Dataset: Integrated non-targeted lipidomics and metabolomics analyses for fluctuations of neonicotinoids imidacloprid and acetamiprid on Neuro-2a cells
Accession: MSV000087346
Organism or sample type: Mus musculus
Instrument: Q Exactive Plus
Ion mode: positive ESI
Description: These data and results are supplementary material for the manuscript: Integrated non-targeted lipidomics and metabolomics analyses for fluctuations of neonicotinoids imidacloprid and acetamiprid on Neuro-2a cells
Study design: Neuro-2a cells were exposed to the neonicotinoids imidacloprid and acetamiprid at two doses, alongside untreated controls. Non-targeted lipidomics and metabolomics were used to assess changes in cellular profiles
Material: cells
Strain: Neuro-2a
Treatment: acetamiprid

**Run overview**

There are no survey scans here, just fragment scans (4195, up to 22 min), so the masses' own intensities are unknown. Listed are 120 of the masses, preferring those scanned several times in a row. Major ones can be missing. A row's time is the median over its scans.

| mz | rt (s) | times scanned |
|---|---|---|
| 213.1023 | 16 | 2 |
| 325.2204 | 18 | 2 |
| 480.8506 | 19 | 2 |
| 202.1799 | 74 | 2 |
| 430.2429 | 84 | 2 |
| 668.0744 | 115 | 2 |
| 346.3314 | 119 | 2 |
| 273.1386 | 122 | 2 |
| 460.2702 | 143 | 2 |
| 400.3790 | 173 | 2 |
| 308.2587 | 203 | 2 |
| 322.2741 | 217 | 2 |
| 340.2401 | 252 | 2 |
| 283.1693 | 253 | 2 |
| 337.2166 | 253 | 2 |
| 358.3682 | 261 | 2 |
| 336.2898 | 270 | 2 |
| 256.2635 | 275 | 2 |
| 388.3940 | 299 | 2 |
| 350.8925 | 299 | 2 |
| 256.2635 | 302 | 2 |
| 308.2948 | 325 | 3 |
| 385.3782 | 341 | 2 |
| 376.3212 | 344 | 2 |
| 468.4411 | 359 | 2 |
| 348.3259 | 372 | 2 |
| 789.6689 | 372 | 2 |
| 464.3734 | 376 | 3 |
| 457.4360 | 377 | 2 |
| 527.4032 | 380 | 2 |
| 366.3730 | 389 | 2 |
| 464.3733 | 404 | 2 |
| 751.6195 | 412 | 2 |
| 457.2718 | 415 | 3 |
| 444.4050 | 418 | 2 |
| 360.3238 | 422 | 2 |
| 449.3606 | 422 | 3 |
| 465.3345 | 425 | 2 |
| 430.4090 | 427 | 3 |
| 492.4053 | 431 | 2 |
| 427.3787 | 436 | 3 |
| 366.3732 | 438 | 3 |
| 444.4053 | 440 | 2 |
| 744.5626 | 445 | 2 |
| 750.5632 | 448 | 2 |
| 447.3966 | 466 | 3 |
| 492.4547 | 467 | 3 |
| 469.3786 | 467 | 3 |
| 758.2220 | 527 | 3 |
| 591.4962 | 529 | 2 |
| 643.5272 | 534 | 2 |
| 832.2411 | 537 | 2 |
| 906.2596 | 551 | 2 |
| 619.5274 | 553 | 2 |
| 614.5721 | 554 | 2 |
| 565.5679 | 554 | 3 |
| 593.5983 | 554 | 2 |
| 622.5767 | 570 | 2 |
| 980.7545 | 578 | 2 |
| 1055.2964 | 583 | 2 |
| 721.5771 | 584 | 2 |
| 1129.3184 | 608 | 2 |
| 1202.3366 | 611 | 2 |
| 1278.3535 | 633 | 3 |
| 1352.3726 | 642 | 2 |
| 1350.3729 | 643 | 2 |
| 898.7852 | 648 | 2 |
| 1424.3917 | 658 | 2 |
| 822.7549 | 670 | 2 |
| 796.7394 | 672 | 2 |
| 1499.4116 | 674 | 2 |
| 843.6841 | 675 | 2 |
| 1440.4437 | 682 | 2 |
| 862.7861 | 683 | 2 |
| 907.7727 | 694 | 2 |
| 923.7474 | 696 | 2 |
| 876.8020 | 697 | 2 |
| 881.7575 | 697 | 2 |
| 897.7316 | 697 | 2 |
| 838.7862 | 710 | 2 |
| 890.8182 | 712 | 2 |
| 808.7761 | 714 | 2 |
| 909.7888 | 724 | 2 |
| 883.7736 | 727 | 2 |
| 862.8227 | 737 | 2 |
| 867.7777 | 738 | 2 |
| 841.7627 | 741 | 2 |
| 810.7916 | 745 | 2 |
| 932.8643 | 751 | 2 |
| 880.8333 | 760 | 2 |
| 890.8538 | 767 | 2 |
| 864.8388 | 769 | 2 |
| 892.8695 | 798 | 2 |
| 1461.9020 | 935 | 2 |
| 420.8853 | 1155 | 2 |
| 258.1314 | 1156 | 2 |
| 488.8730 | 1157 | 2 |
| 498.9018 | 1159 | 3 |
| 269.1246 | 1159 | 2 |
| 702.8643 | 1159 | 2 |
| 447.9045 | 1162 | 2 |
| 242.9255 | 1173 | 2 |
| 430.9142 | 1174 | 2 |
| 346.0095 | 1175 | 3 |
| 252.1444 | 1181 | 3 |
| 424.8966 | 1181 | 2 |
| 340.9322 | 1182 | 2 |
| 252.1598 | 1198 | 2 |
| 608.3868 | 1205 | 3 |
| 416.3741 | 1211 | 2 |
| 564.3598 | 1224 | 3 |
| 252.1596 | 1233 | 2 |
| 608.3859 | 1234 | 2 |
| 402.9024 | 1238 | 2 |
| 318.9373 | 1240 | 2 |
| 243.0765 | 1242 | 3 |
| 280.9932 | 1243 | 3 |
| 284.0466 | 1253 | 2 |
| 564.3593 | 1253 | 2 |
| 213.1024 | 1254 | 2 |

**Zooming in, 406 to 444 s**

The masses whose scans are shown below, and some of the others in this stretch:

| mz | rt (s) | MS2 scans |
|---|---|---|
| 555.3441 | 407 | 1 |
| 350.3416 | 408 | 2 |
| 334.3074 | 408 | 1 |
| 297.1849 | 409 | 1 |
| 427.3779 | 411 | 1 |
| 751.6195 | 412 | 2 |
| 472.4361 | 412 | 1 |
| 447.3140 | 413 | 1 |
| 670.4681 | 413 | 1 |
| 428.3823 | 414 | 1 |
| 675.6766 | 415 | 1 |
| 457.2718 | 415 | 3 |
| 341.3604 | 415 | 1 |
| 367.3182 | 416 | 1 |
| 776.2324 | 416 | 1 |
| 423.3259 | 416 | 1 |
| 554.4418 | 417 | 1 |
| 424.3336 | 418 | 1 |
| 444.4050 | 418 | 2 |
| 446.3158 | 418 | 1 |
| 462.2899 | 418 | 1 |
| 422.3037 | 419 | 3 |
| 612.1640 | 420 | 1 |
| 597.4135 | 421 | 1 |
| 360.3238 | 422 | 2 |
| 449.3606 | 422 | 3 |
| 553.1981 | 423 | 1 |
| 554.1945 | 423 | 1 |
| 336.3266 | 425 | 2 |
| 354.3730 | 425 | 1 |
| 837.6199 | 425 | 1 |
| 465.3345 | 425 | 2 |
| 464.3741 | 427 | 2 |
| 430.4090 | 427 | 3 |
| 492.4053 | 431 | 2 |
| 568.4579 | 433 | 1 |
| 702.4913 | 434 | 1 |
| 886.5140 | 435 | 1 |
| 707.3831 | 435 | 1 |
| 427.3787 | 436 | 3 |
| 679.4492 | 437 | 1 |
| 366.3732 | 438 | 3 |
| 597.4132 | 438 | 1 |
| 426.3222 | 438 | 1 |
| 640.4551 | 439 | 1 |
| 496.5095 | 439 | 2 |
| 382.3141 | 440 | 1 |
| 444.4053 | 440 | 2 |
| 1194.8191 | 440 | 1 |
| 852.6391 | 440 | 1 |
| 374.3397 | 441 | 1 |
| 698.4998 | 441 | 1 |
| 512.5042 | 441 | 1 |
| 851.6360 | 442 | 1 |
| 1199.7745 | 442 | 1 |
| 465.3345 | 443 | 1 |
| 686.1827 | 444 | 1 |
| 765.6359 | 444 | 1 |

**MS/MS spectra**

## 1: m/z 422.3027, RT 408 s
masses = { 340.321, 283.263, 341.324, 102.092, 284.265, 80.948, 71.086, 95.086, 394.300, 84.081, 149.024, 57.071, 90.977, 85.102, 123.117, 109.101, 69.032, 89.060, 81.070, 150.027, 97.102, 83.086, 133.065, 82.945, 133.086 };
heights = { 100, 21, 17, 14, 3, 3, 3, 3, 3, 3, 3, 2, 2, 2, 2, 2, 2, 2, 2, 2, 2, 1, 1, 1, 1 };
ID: Ion formula C23H45KNO3+; adduct and structure open. This ion alone may not settle the call. (p = 0.92).
Peaks:
  340.321 C21H42NO2+ (loss of C2H3KO)
  283.263 C18H35O2+
  102.092 C5H12NO+

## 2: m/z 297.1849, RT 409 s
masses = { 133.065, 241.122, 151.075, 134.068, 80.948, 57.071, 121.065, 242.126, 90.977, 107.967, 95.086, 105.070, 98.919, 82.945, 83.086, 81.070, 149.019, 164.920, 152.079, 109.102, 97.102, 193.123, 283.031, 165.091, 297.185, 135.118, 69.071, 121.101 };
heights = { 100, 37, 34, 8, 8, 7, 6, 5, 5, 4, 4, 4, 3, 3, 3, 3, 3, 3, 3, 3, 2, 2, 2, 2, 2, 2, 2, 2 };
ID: Ion formula C20H25O2+; adduct and structure open. (p = 0.98).
Peaks:
  297.185 C20H25O2+ precursor
  241.122 C16H17O2+ (loss of C4H8)
  151.075 C9H11O2+
  133.065 C9H9O+
  121.065 C8H9O+
  57.071 C4H9+

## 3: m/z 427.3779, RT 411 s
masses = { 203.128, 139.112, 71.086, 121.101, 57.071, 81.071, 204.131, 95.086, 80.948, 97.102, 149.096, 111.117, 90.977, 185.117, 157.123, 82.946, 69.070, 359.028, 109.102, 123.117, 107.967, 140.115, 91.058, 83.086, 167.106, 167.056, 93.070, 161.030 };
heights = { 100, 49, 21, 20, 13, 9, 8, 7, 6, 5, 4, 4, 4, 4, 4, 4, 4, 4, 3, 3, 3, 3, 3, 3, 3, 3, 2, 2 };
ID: Ion C26H51O4+, likely [M+H]+ of C26H50O4; structure open. (p = 0.95). Likely class: Fatty Acyls.
Structure candidates for C26H50O4 [M+H]+, most likely first:
  0.11 bis (2ethylhexyl) sebacate, CCCCC(CC)COC(=O)CCCCCCCCC(=O)OCC(CC)CCCC
  0.08 Dioctyl sebacate, CCCCCCCCOC(=O)CCCCCCCCC(=O)OCCCCCCCC
  0.81 other
Peaks:
  203.128 C10H19O4+
  185.117 C10H17O3+
  149.096 C10H13O+
  139.112 C9H15O+
  121.101 C9H13+
  111.117 C8H15+
  97.102 C7H13+
  95.086 C7H11+
  81.071 C6H9+
  71.086 C5H11+
  57.071 C4H9+

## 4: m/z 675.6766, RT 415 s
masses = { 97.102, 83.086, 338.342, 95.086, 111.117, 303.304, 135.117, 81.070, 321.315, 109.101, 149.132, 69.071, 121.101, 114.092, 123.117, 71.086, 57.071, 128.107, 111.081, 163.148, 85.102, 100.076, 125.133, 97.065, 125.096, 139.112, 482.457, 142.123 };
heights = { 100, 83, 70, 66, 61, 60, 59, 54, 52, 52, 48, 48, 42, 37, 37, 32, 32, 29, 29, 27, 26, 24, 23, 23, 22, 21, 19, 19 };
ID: Ion formula C44H87N2O2+; adduct and structure open. (p = 0.99).
Peaks:
  338.342 C22H44NO+
  321.315 C22H41O+
  163.148 C12H19+
  149.132 C11H17+
  142.123 C8H16NO+
  139.112 C9H15O+
  135.117 C10H15+
  128.107 C7H14NO+
  125.133 C9H17+
  125.096 C8H13O+
  121.101 C9H13+
  114.092 C6H12NO+
  111.117 C8H15+
  111.081 C7H11O+
  109.101 C8H13+
  100.076 C5H10NO+
  97.102 C7H13+
  97.065 C6H9O+
  95.086 C7H11+
  85.102 C6H13+
  83.086 C6H11+
  81.070 C6H9+
  71.086 C5H11+
  69.071 C5H9+
  57.071 C4H9+

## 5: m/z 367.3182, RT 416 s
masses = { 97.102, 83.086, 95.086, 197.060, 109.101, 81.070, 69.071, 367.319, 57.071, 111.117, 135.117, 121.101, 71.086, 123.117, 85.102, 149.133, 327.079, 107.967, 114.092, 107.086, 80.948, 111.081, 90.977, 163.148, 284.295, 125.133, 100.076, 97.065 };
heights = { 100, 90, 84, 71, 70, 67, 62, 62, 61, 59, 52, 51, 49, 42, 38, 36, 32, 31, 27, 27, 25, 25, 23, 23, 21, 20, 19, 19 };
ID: Small ions: 163.148 C12H19+, 149.133 C11H17+, 135.117 C10H15+, 125.133 C9H17+, 121.101 C9H13+, 114.092 C6H12NO+, 111.117 C8H15+, 111.081 C7H11O+, 109.101 C8H13+, 107.086 C8H11+, 100.076 C5H10NO+, 97.102 C7H13+, 97.065 C6H9O+, 95.086 C7H11+, 85.102 C6H13+, 83.086 C6H11+, 81.070 C6H9+, 71.086 C5H11+, 69.071 C5H9+.

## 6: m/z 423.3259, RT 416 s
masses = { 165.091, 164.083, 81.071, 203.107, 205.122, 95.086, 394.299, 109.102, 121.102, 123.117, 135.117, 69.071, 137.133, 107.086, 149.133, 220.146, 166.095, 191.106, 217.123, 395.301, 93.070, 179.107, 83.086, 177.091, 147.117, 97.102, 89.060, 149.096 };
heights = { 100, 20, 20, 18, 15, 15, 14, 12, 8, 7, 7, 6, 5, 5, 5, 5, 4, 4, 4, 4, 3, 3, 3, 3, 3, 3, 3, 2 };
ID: Tentative composition C29H43O2+. (p = 0.69). Likely class: Prenol lipids.
Structure candidates, most likely first:
  0.07 Vatiquinone, CC(C)=CCCC(C)=CCCC(C)=CCCC(C)(O)CCC1=C(C)C(=O)C(C)=C(C)C1=O as [M+H-H2O]+
  0.06 CC(C=CC1C(C)CCCC1(C)C)=CC=CC1(C)CCc2c(C)c(O)c(C)c(C)c2O1 as [M+H]+
  0.04 CC(C)=CCCC(C)=CCCC(C)=CC=CC1(C)CCc2c(C)c(O)c(C)c(C)c2O1 as [M+H]+ (in silico)
  0.83 other
Peaks:
  205.122 C13H17O2+
  203.107 C13H15O2+
  165.091 C10H13O2+
  164.083 C10H12O2+•
  149.133 C11H17+
  137.133 C10H17+
  135.117 C10H15+
  121.102 C9H13+
  109.102 C8H13+
  107.086 C8H11+
  95.086 C7H11+
  81.071 C6H9+
  69.071 C5H9+

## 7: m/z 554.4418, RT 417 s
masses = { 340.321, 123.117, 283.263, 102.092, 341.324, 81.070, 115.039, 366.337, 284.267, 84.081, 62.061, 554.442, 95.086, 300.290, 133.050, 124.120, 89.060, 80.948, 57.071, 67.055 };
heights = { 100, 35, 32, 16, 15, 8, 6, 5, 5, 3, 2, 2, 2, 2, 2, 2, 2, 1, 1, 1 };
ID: Ion formula C32H60NO6+; adduct and structure open. (p = 0.96).
Peaks:
  554.442 C32H60NO6+ precursor
  366.337 C23H44NO2+
  340.321 C21H42NO2+
  283.263 C18H35O2+
  115.039 C5H7O3+
  102.092 C5H12NO+
  81.070 C6H9+

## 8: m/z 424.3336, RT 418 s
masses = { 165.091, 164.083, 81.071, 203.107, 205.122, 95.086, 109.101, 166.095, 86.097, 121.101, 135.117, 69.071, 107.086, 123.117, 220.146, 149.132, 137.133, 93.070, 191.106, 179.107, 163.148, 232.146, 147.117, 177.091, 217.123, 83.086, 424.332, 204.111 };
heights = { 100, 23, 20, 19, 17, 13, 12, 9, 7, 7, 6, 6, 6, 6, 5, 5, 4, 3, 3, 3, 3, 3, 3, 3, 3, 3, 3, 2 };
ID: Formula only (level 4): ion C29H44O2+; adduct uncertain.
Peaks:
  424.332 C29H44O2+ precursor
  205.122 C13H17O2+
  203.107 C13H15O2+
  165.091 C10H13O2+
  164.083 C10H12O2+•
  149.132 C11H17+
  137.133 C10H17+
  135.117 C10H15+
  121.101 C9H13+
  109.101 C8H13+
  107.086 C8H11+
  95.086 C7H11+
  81.071 C6H9+
  69.071 C5H9+

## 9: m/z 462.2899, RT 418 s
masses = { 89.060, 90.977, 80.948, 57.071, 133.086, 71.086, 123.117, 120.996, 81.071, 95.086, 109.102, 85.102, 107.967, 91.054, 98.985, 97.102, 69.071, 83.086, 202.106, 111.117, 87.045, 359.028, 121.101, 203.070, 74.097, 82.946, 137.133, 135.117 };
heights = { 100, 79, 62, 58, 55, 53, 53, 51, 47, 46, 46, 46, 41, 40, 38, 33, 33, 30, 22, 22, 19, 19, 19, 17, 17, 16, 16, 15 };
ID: Small ions: 137.133 C10H17+, 135.117 C10H15+, 133.086 C6H13O3+, 121.101 C9H13+, 111.117 C8H15+, 109.102 C8H13+, 97.102 C7H13+, 95.086 C7H11+, 91.054 C7H7+, 89.060 C4H9O2+, 87.045 C4H7O2+, 85.102 C6H13+, 83.086 C6H11+, 81.071 C6H9+, 74.097 C4H12N+.

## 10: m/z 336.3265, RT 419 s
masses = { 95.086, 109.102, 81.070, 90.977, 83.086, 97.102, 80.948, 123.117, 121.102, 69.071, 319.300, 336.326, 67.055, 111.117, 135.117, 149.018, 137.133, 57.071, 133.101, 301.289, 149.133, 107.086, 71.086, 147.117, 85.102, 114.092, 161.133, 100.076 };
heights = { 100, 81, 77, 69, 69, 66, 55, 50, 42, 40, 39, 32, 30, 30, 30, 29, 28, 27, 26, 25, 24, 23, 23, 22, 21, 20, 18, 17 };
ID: Tentative composition C22H42NO+. (p = 0.72).
Peaks:
  336.326 C22H42NO+ precursor
  319.300 C22H39O+ (loss of NH3)
  301.289 C22H37+ (loss of H2O + NH3)
  161.133 C12H17+
  149.133 C11H17+
  147.117 C11H15+
  137.133 C10H17+
  135.117 C10H15+
  133.101 C10H13+
  121.102 C9H13+
  114.092 C6H12NO+
  111.117 C8H15+
  109.102 C8H13+
  107.086 C8H11+
  100.076 C5H10NO+
  97.102 C7H13+
  95.086 C7H11+
  85.102 C6H13+
  83.086 C6H11+
  81.070 C6H9+
  71.086 C5H11+
  69.071 C5H9+
  67.055 C5H7+
  57.071 C4H9+

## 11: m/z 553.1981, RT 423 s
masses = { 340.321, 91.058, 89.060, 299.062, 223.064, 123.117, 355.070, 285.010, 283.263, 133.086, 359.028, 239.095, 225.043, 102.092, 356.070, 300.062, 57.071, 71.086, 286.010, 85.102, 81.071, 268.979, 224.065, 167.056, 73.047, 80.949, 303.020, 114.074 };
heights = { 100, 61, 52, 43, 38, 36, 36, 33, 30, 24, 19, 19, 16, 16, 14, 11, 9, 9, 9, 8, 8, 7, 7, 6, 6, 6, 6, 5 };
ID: Small ions: 133.086 C6H13O3+, 102.092 C5H12NO+, 89.060 C4H9O2+, 85.102 C6H13+, 81.071 C6H9+, 71.086 C5H11+.

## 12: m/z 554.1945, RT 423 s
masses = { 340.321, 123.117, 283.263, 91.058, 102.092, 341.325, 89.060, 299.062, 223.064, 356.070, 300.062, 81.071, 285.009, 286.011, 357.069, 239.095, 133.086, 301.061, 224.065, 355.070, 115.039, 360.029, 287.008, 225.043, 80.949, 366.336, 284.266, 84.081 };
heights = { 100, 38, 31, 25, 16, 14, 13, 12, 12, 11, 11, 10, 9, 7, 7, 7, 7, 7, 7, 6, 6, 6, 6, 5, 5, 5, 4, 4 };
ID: Small ions: 133.086 C6H13O3+, 115.039 C5H7O3+, 102.092 C5H12NO+, 89.060 C4H9O2+, 81.071 C6H9+.

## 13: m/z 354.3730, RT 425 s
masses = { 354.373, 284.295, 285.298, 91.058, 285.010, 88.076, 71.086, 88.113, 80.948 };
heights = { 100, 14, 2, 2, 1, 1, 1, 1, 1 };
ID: Ion C23H48NO+, likely [M+H]+ of C23H47NO; structure open. (p = 0.99).
Structure candidates for C23H47NO [M+H]+, most likely first:
  0.11 CCCCCCCCCCCCCCCCCC(=O)NCC(C)CC (in silico)
  0.03 amylamine-C18:0, CCCCCCCCCCCCCCCCCC(=O)NCCCCC
  0.86 other
Peaks:
  354.373 C23H48NO+ precursor
  284.295 C18H38NO+ (loss of C5H10)
  88.113 C5H14N+
  88.076 C4H10NO+
  71.086 C5H11+

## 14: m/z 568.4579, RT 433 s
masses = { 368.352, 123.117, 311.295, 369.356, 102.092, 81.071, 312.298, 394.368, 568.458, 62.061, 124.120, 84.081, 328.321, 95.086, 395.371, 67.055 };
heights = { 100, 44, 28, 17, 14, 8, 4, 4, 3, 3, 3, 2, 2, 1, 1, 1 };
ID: Ion C33H62NO6+, likely [M+H]+ of C33H61NO6; structure open. (p = 0.96).
Structure candidates for C33H61NO6 [M+H]+, most likely first:
  0.22 CCCCCCCCCCCCCCCCCC(=O)OCCN1C(C)(C)CC(OC(=O)CCC(=O)O)CC1(C)C (in silico)
  0.78 other
Peaks:
  568.458 C33H62NO6+ precursor
  394.368 C25H48NO2+
  368.352 C23H46NO2+
  311.295 C20H39O2+
  102.092 C5H12NO+
  81.071 C6H9+

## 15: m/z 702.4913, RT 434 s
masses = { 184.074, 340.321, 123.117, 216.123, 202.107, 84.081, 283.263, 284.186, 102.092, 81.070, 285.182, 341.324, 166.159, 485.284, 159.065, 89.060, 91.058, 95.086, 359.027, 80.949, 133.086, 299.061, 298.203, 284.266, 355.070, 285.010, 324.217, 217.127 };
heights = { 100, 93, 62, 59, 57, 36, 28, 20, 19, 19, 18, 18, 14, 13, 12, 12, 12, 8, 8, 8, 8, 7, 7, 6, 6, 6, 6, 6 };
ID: Small ions: 166.159 C11H20N+, 133.086 C6H13O3+, 102.092 C5H12NO+, 95.086 C7H11+, 89.060 C4H9O2+, 84.081 C5H10N+, 81.070 C6H9+. Candidate ion formulas, none certain: C34H73NO11P+ 0.34.

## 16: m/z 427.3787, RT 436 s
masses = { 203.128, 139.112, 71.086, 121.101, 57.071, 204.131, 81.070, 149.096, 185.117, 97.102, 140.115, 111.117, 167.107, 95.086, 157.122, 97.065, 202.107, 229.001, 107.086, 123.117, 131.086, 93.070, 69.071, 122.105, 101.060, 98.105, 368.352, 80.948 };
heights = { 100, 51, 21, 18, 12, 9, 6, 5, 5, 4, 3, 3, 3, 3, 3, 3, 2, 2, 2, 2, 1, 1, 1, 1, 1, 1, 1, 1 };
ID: Ion C26H51O4+, likely [M+H]+ of C26H50O4; structure open. (p = 0.97).
Structure candidates for C26H50O4 [M+H]+, most likely first:
  0.11 bis (2ethylhexyl) sebacate, CCCCC(CC)COC(=O)CCCCCCCCC(=O)OCC(CC)CCCC
  0.08 Dioctyl sebacate, CCCCCCCCOC(=O)CCCCCCCCC(=O)OCCCCCCCC
  0.81 other
Peaks:
  203.128 C10H19O4+
  185.117 C10H17O3+
  149.096 C10H13O+
  139.112 C9H15O+
  121.101 C9H13+
  81.070 C6H9+
  71.086 C5H11+
  57.071 C4H9+

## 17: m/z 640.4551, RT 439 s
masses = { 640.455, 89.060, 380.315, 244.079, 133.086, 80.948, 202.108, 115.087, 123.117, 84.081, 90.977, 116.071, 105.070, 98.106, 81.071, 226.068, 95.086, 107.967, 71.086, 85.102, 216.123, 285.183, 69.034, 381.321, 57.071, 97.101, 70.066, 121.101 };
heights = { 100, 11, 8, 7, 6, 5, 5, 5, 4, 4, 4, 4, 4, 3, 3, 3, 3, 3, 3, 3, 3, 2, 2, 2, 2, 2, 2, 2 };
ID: Small ions: 133.086 C6H13O3+, 121.101 C9H13+, 116.071 C5H10NO2+, 115.087 C5H11N2O+, 105.070 C8H9+, 97.101 C7H13+, 95.086 C7H11+, 89.060 C4H9O2+, 85.102 C6H13+, 84.081 C5H10N+, 81.071 C6H9+, 71.086 C5H11+, 70.066 C4H8N+, 69.034 C4H5O+.

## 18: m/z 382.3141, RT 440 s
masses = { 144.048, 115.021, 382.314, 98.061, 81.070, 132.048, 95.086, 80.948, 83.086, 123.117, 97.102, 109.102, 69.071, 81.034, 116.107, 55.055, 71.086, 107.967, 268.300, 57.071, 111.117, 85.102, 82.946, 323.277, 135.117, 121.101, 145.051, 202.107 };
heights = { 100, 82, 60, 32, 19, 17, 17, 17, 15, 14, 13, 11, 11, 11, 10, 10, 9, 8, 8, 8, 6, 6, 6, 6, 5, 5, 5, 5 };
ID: Small ions: 135.117 C10H15+, 121.101 C9H13+, 116.107 C6H14NO+, 111.117 C8H15+, 109.102 C8H13+, 98.061 C5H8NO+, 97.102 C7H13+, 95.086 C7H11+, 85.102 C6H13+, 83.086 C6H11+, 81.070 C6H9+, 81.034 C5H5O+, 69.071 C5H9+, 57.071 C4H9+. Candidate ion formulas, none certain: C23H44NOS+ 0.31.

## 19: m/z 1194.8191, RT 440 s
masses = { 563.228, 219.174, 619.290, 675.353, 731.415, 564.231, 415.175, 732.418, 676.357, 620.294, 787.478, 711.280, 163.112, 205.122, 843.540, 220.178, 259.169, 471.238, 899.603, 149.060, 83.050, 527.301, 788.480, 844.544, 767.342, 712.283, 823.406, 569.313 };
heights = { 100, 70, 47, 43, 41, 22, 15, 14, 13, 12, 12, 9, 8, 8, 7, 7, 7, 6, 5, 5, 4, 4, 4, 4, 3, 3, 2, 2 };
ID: Tentative composition C73H112NO12+.

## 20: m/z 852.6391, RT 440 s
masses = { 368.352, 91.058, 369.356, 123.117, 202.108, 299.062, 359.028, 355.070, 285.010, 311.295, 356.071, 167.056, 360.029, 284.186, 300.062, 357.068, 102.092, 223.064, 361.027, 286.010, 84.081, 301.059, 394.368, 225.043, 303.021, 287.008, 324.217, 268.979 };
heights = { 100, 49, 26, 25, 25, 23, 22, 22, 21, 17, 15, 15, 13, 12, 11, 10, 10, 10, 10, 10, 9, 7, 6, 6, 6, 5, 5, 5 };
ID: Small ions: 102.092 C5H12NO+, 84.081 C5H10N+.

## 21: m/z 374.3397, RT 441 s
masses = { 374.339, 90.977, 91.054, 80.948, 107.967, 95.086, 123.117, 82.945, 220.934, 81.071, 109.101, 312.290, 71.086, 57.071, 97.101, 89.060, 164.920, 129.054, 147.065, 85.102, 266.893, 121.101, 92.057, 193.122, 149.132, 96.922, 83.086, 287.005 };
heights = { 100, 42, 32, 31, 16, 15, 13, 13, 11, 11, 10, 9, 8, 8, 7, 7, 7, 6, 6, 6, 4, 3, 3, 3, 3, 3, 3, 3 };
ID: Small ions: 149.132 C11H17+, 121.101 C9H13+, 109.101 C8H13+, 97.101 C7H13+, 95.086 C7H11+, 91.054 C7H7+, 89.060 C4H9O2+, 85.102 C6H13+, 83.086 C6H11+, 81.071 C6H9+, 71.086 C5H11+, 57.071 C4H9+.

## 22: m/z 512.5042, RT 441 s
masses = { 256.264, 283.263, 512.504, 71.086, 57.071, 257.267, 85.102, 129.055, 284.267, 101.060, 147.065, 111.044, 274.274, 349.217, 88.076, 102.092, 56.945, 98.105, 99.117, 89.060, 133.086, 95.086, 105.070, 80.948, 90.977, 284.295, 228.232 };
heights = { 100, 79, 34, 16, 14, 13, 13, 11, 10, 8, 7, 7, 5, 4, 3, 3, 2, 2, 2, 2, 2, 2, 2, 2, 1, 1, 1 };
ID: Ion formula C32H66NO3+; adduct and structure open. (p = 0.99).
Peaks:
  512.504 C32H66NO3+ precursor
  283.263 C18H35O2+
  274.274 C16H36NO2+
  256.264 C16H34NO+
  129.055 C6H9O3+
  111.044 C6H7O2+
  101.060 C5H9O2+
  85.102 C6H13+
  71.086 C5H11+
  57.071 C4H9+

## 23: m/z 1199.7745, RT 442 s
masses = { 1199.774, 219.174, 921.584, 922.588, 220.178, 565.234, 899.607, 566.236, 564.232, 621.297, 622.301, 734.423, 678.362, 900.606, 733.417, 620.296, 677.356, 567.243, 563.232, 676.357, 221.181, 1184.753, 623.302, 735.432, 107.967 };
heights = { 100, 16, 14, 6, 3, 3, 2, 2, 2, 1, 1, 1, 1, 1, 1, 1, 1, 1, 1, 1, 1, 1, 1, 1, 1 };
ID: [M+Na]+ of C73H108O12, probably Antioxidant 1010, CC(C)(C)c1cc(CCC(=O)OCC(COC(=O)CCc2cc(C(C)(C)C)c(O)c(C(C)(C)C)c2)(COC(=O)CCc2cc(C(C)(C)C)c(O)c(C(C)(C)C)c2)COC(=O)CCc2cc(C(C)(C)C)c(O)c(C(C)(C)C)c2)cc(C(C)(C)C)c1O.

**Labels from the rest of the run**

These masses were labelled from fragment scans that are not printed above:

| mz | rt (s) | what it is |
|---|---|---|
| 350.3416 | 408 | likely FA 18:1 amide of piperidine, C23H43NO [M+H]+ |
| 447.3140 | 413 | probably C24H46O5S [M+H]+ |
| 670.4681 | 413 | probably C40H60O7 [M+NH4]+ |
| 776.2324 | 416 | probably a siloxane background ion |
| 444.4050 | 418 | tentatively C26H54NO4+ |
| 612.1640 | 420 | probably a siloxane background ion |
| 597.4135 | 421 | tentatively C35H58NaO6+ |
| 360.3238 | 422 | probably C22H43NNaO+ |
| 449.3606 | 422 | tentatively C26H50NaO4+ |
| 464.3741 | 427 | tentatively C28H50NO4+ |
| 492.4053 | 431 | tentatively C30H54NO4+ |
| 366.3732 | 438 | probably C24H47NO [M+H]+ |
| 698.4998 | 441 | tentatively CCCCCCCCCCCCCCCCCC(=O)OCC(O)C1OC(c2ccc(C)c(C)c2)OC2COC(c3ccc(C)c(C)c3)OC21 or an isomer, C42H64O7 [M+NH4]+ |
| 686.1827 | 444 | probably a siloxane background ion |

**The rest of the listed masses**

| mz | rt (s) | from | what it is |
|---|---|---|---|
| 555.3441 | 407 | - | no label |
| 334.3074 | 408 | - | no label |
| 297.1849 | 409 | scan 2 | C20H25O2+ |
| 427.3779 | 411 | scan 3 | probably C26H50O4 [M+H]+ |
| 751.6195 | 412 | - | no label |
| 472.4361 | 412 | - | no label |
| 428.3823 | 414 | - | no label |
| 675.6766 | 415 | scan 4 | C44H87N2O2+ |
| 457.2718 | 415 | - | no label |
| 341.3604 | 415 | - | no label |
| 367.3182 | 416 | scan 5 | no label |
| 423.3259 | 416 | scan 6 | tentatively C29H43O2+ |
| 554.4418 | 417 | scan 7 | C32H60NO6+ |
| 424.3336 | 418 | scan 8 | C29H44O2+ |
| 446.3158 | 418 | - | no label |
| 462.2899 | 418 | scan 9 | no label |
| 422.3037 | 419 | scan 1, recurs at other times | probably C23H45KNO3+ (perhaps background, or a peak's tail) |
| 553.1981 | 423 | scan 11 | no label |
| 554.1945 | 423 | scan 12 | no label |
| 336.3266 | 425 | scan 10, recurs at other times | tentatively C22H42NO+ (perhaps background, or a peak's tail) |
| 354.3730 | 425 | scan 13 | probably C23H47NO [M+H]+ |
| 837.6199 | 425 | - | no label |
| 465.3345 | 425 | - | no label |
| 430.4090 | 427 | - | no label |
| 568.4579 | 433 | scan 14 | probably C33H61NO6 [M+H]+ |
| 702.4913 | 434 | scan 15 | no label |
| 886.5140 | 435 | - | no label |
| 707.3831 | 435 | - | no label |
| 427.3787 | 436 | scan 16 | probably C26H50O4 [M+H]+ |
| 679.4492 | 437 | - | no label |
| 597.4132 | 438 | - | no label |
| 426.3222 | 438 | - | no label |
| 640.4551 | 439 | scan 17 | no label |
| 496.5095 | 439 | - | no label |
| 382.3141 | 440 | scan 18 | no label |
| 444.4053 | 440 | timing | probably [M+NH4]+ of the molecule that gives 427.3787 (C26H50O4) |
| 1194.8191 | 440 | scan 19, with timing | probably [M+NH4]+ of the molecule that gives 1199.7745 (likely Antioxidant 1010), usually a lab contaminant |
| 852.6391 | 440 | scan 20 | no label |
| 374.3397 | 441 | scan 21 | no label |
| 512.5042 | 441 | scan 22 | C32H66NO3+ |
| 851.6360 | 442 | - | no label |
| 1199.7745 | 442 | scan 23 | likely Antioxidant 1010, C73H108O12 [M+Na]+, usually a lab contaminant |
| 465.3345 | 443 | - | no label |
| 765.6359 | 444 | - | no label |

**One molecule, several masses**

- At 436 s, 2 masses probably come from one molecule, C26H50O4: 427.3787 [M+H]+ and 444.4053 [M+NH4]+.
- At 442 s, 2 masses probably come from one molecule, likely Antioxidant 1010 (C73H108O12), usually a lab contaminant: 1199.7745 [M+Na]+ and 1194.8191 [M+NH4]+.